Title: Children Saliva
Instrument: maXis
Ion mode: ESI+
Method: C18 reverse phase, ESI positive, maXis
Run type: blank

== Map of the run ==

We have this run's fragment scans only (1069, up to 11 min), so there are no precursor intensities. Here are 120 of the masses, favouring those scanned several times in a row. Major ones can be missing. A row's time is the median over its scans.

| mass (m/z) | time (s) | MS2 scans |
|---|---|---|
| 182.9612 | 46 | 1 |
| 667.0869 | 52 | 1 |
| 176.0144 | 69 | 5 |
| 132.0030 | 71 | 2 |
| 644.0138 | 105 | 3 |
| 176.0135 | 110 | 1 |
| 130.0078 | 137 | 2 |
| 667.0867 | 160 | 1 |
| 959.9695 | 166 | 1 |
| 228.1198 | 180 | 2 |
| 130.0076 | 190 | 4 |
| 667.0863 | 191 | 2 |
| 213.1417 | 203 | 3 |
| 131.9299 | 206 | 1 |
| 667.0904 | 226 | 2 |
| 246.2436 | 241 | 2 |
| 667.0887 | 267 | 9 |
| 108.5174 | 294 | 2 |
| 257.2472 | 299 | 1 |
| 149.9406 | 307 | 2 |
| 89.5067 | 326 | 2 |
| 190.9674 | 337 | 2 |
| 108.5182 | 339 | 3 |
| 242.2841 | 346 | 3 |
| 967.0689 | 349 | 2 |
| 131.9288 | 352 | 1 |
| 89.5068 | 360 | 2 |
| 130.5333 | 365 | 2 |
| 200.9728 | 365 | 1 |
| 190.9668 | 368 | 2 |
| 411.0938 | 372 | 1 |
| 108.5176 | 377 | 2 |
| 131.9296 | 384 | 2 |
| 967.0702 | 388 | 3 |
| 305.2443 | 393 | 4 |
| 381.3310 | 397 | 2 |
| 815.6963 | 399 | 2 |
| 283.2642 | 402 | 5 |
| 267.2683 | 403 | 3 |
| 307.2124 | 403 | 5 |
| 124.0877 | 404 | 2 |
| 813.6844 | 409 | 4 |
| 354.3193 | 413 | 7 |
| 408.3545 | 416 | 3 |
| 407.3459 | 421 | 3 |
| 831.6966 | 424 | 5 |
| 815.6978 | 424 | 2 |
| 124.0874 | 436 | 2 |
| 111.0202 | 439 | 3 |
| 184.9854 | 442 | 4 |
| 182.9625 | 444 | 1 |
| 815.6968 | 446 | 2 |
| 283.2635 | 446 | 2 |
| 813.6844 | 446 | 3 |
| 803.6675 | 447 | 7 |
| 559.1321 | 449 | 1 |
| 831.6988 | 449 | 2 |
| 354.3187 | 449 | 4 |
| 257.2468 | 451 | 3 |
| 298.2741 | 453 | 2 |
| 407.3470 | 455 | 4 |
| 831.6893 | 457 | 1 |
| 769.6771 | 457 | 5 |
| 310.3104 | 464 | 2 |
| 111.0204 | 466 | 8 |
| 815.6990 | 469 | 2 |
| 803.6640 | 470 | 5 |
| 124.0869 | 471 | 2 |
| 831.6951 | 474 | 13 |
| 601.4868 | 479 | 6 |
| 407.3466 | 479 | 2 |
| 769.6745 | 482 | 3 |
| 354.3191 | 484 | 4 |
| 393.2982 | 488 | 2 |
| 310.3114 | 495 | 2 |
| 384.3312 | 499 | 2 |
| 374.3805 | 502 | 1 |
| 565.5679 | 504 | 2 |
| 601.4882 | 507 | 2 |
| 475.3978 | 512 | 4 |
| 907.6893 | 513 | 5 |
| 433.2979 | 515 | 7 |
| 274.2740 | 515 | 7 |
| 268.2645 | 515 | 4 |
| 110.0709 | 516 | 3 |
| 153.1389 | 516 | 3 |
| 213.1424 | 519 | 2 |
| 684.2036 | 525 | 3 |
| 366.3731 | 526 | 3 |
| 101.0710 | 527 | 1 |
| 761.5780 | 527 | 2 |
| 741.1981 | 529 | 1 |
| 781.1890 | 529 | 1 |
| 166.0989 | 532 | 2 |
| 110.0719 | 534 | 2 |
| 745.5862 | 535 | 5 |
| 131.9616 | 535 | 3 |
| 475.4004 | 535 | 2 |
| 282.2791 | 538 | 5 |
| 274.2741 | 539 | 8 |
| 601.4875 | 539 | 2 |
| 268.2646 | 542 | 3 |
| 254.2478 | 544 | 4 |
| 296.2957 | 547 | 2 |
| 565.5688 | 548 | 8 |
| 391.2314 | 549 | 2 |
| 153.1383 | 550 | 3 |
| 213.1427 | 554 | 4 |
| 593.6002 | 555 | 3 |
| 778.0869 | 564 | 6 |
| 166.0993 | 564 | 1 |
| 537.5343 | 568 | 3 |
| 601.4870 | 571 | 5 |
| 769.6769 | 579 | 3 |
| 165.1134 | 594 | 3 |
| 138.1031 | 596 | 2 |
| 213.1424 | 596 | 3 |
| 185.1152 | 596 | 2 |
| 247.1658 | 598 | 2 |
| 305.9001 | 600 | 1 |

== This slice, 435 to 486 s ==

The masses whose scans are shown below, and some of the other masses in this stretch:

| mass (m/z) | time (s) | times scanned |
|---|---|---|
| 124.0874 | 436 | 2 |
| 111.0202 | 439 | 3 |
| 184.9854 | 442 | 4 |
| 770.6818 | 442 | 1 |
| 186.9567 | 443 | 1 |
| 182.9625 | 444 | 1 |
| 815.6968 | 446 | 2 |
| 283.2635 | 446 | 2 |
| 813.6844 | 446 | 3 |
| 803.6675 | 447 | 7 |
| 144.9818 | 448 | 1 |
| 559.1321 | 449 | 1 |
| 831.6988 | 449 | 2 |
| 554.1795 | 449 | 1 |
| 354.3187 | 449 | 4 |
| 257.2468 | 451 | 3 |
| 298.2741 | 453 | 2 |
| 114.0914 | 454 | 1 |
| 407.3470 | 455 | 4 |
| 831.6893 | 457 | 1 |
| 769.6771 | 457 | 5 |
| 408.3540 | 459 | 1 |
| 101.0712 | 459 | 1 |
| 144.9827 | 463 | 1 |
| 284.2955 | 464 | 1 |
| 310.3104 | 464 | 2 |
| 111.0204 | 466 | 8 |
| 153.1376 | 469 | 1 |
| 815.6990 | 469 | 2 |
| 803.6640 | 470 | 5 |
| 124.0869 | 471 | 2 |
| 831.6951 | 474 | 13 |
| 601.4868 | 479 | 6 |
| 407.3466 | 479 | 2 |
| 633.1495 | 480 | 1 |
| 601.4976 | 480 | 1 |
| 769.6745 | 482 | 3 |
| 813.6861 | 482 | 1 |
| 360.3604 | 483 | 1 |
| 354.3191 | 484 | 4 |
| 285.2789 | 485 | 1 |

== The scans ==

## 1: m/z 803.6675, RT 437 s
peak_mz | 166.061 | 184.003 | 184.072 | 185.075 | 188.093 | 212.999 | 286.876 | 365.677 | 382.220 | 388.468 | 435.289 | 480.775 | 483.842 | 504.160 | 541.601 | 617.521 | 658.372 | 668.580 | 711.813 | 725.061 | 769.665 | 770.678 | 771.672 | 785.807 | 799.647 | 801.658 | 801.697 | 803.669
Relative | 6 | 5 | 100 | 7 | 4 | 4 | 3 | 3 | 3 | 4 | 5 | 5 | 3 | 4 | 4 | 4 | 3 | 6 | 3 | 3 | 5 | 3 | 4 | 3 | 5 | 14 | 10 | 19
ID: A weak lead: SM 40:1;O3, C45H91N2O7P, [M+H]+. A better scan would help confirm this. (p = 0.67)

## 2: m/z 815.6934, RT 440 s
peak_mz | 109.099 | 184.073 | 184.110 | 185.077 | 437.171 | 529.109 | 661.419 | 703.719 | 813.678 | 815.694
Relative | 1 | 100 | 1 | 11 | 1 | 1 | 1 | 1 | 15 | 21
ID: Probably SM 42:2;O2, C47H93N2O6P, as [M+H]+. The selected precursor is its M+2 isotope peak. (p = 0.79)

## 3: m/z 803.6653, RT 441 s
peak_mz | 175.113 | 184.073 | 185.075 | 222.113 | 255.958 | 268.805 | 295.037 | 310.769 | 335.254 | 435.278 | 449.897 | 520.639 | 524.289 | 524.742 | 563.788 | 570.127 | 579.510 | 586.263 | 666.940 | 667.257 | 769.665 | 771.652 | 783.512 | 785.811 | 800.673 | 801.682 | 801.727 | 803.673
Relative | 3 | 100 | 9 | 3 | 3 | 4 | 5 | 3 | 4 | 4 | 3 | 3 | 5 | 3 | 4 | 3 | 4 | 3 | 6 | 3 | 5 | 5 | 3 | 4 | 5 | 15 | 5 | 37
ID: Probably SM 40:1;O3, C45H91N2O7P, as [M+H]+. (p = 0.74)

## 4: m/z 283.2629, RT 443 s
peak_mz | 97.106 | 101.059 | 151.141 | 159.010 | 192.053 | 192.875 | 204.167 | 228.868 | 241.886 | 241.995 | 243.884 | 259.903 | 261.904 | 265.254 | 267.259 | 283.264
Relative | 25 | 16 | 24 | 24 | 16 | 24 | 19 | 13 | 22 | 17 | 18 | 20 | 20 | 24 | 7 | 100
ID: Fragment formulas: 265.254 C18H33O+, 101.059 C5H9O2+. Ion formula probably C18H35O2+.

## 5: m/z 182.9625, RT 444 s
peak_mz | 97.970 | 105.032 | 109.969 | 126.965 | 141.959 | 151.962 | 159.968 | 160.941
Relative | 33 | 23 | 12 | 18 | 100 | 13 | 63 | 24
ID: Likely inorganic or metal-containing ion. (p = 0.80)

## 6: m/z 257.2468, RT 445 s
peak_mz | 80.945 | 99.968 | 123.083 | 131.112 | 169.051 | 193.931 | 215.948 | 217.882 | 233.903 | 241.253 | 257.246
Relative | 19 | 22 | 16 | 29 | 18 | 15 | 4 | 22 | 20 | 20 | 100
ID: Ion formula probably C16H33O2+. A better scan would help confirm this.

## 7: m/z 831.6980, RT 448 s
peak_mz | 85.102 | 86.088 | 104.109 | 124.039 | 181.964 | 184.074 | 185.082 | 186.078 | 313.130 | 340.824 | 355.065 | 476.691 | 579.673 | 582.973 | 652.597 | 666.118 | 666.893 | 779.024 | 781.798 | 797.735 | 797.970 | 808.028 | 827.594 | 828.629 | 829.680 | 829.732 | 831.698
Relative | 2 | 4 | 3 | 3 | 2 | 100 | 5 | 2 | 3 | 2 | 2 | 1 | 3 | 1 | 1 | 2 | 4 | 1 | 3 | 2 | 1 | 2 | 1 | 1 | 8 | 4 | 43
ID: Peaks explained: 185.082 C9H13O4+, 184.074 C5H15NO4P+. Ion C47H96N2O7P+, likely [M+H]+ of C47H95N2O7P; structure open. (p = 0.81)

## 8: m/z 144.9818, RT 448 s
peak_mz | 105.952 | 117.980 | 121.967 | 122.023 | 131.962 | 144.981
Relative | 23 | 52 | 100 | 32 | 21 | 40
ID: Ion formula probably C2H7ClO3P+. Some main peaks are unassigned, so the spectrum may be mixed.

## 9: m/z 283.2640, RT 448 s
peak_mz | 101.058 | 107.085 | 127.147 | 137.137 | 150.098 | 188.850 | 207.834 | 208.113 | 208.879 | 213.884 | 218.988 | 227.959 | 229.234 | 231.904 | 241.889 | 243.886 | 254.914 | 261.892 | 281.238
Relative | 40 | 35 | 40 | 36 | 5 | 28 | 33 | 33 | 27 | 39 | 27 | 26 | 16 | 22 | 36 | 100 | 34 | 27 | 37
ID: Ion formula probably C18H35O2+. A better scan would help confirm this. Some main peaks are unassigned, so the spectrum may be mixed.

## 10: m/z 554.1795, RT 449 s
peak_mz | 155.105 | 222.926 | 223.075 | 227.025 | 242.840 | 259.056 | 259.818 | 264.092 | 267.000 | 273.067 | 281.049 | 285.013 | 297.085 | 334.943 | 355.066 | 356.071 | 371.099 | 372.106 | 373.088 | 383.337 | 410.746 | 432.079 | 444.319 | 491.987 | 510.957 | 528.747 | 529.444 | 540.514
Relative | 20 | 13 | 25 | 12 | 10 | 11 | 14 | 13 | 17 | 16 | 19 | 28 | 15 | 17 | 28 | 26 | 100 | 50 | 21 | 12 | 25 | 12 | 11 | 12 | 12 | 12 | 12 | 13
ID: Likely siloxane background ion. A better scan would help confirm this. (p = 0.90)

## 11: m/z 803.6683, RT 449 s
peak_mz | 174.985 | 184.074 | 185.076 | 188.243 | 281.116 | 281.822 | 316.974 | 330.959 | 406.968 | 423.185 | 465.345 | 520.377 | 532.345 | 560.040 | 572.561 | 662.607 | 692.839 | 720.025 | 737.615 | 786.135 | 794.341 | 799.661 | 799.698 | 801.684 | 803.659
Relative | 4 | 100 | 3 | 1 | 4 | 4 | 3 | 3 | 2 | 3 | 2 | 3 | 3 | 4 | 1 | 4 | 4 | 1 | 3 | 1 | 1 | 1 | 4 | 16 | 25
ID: A weak lead: SM 40:1;O3, C45H91N2O7P, [M+H]+. A better scan would help confirm this. (p = 0.64)

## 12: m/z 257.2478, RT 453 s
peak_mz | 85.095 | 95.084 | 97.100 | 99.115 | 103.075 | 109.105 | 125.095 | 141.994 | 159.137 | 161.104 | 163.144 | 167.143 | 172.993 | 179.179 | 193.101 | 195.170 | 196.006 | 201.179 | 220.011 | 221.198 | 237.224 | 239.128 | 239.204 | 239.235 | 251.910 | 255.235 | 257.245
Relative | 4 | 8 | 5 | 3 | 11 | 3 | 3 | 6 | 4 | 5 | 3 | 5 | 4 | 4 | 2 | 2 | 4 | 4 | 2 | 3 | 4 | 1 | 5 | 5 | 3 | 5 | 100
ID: Fragment formulas: 103.075 C5H11O2+, 97.100 C7H13+. Ion formula C16H33O2+; adduct and structure open.

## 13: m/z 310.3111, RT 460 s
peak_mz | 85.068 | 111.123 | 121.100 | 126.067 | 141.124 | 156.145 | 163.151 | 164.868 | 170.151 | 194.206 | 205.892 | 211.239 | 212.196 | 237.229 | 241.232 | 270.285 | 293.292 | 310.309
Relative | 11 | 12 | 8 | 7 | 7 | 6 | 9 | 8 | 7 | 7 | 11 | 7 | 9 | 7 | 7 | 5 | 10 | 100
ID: Ion formula probably C20H40NO+. A better scan would help confirm this.

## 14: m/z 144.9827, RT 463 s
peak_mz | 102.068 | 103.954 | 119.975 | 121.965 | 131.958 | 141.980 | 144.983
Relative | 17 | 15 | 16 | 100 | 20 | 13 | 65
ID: Likely inorganic or metal-containing ion. (p = 0.80)

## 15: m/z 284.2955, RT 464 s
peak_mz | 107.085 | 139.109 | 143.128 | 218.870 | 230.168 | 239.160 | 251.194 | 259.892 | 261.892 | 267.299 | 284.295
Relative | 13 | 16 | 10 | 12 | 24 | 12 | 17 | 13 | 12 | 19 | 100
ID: Ion formula probably C18H38NO+.

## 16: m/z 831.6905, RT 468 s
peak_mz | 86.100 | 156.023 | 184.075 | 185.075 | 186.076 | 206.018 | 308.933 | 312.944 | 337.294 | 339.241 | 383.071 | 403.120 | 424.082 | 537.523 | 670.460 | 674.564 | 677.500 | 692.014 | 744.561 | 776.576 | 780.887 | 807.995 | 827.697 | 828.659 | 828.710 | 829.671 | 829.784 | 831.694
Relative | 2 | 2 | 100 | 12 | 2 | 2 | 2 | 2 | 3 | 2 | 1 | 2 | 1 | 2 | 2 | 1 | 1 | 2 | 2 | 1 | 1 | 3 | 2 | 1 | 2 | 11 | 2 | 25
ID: Ion formula probably C47H96N2O7P+. A better scan would help confirm this. (p = 0.69)

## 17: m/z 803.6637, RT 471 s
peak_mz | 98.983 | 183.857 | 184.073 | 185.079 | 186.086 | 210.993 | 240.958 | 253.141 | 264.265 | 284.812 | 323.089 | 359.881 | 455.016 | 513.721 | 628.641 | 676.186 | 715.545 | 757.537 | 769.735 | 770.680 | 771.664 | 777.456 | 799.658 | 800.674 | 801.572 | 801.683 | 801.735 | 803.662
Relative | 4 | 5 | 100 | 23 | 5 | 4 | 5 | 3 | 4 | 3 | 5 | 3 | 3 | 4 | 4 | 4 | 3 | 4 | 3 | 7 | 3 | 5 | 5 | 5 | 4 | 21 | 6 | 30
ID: Fragments: 184.073 C5H15NO4P+, 98.983 H4O4P+. A weak lead: SM 40:1;O3, C45H91N2O7P, [M+H]+. (p = 0.62)

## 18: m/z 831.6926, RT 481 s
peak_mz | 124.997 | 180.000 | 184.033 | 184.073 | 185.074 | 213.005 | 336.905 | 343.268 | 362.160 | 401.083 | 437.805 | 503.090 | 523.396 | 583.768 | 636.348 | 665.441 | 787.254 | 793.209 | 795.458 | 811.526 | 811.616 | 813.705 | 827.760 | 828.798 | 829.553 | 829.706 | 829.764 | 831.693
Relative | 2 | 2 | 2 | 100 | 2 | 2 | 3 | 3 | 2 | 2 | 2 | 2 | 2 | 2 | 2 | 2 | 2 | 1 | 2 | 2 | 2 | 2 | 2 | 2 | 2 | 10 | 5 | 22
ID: Ion formula probably C47H96N2O7P+. (p = 0.57)

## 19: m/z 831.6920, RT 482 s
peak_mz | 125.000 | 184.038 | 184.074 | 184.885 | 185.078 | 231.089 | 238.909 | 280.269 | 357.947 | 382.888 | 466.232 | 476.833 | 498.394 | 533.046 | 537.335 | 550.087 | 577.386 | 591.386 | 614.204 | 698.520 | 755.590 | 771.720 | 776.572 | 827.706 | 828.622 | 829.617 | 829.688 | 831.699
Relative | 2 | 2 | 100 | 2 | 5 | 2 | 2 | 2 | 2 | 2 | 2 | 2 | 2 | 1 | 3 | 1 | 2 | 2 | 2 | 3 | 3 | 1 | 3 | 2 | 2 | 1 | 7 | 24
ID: A weak lead: SM 42:1;O3, C47H95N2O7P, [M+H]+. A better scan would help confirm this. (p = 0.69)

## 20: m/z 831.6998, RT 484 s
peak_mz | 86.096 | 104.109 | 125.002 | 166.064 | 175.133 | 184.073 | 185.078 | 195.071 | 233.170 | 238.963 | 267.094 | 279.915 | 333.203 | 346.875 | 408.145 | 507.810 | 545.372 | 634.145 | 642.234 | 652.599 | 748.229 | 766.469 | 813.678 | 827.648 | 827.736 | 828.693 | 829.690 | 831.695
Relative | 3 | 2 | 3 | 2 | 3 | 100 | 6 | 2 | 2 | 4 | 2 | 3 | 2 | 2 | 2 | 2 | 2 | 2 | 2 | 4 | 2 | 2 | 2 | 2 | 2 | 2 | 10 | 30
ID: Ion C47H96N2O7P+, likely [M+H]+ of C47H95N2O7P; structure open. (p = 0.80)

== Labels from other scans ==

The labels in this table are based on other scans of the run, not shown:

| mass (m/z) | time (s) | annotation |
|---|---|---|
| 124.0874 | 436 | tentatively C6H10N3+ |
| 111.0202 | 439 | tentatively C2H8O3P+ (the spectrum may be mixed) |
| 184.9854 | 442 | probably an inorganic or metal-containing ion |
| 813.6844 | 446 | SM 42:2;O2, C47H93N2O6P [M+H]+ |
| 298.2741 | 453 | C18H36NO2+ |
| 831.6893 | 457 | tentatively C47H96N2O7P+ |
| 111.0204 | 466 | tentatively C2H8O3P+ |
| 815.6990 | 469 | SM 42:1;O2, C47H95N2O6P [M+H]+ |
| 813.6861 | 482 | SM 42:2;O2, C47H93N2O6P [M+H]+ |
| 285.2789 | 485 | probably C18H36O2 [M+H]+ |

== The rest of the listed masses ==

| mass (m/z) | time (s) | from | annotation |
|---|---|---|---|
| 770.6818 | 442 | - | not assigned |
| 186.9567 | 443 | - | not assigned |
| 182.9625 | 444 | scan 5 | probably an inorganic or metal-containing ion |
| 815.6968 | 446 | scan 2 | perhaps an isotope peak of C47H94N2O6P+ |
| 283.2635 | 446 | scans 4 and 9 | tentatively C18H35O2+ |
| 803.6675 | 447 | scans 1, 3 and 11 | likely SM 40:1;O3, C45H91N2O7P [M+H]+ |
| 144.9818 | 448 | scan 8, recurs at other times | tentatively C2H7ClO3P+ (the spectrum may be mixed) (perhaps background, or a peak's tail) |
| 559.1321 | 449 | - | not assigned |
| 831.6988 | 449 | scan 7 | probably C47H95N2O7P [M+H]+ |
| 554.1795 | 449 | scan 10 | probably a siloxane background ion |
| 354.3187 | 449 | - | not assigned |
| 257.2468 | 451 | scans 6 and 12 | tentatively C16H33O2+ |
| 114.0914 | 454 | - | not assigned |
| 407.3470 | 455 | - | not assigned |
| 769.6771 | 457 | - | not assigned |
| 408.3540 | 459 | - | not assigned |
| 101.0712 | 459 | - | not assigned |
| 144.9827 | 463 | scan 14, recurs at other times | probably an inorganic or metal-containing ion (perhaps background, or a peak's tail) |
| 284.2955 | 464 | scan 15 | tentatively C18H38NO+ |
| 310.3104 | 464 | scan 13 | tentatively C20H40NO+ |
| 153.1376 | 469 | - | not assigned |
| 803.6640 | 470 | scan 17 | tentatively SM 40:1;O3, C45H91N2O7P [M+H]+ |
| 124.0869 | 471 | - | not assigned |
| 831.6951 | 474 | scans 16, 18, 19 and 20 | tentatively SM 42:1;O3, C47H95N2O7P [M+H]+ |
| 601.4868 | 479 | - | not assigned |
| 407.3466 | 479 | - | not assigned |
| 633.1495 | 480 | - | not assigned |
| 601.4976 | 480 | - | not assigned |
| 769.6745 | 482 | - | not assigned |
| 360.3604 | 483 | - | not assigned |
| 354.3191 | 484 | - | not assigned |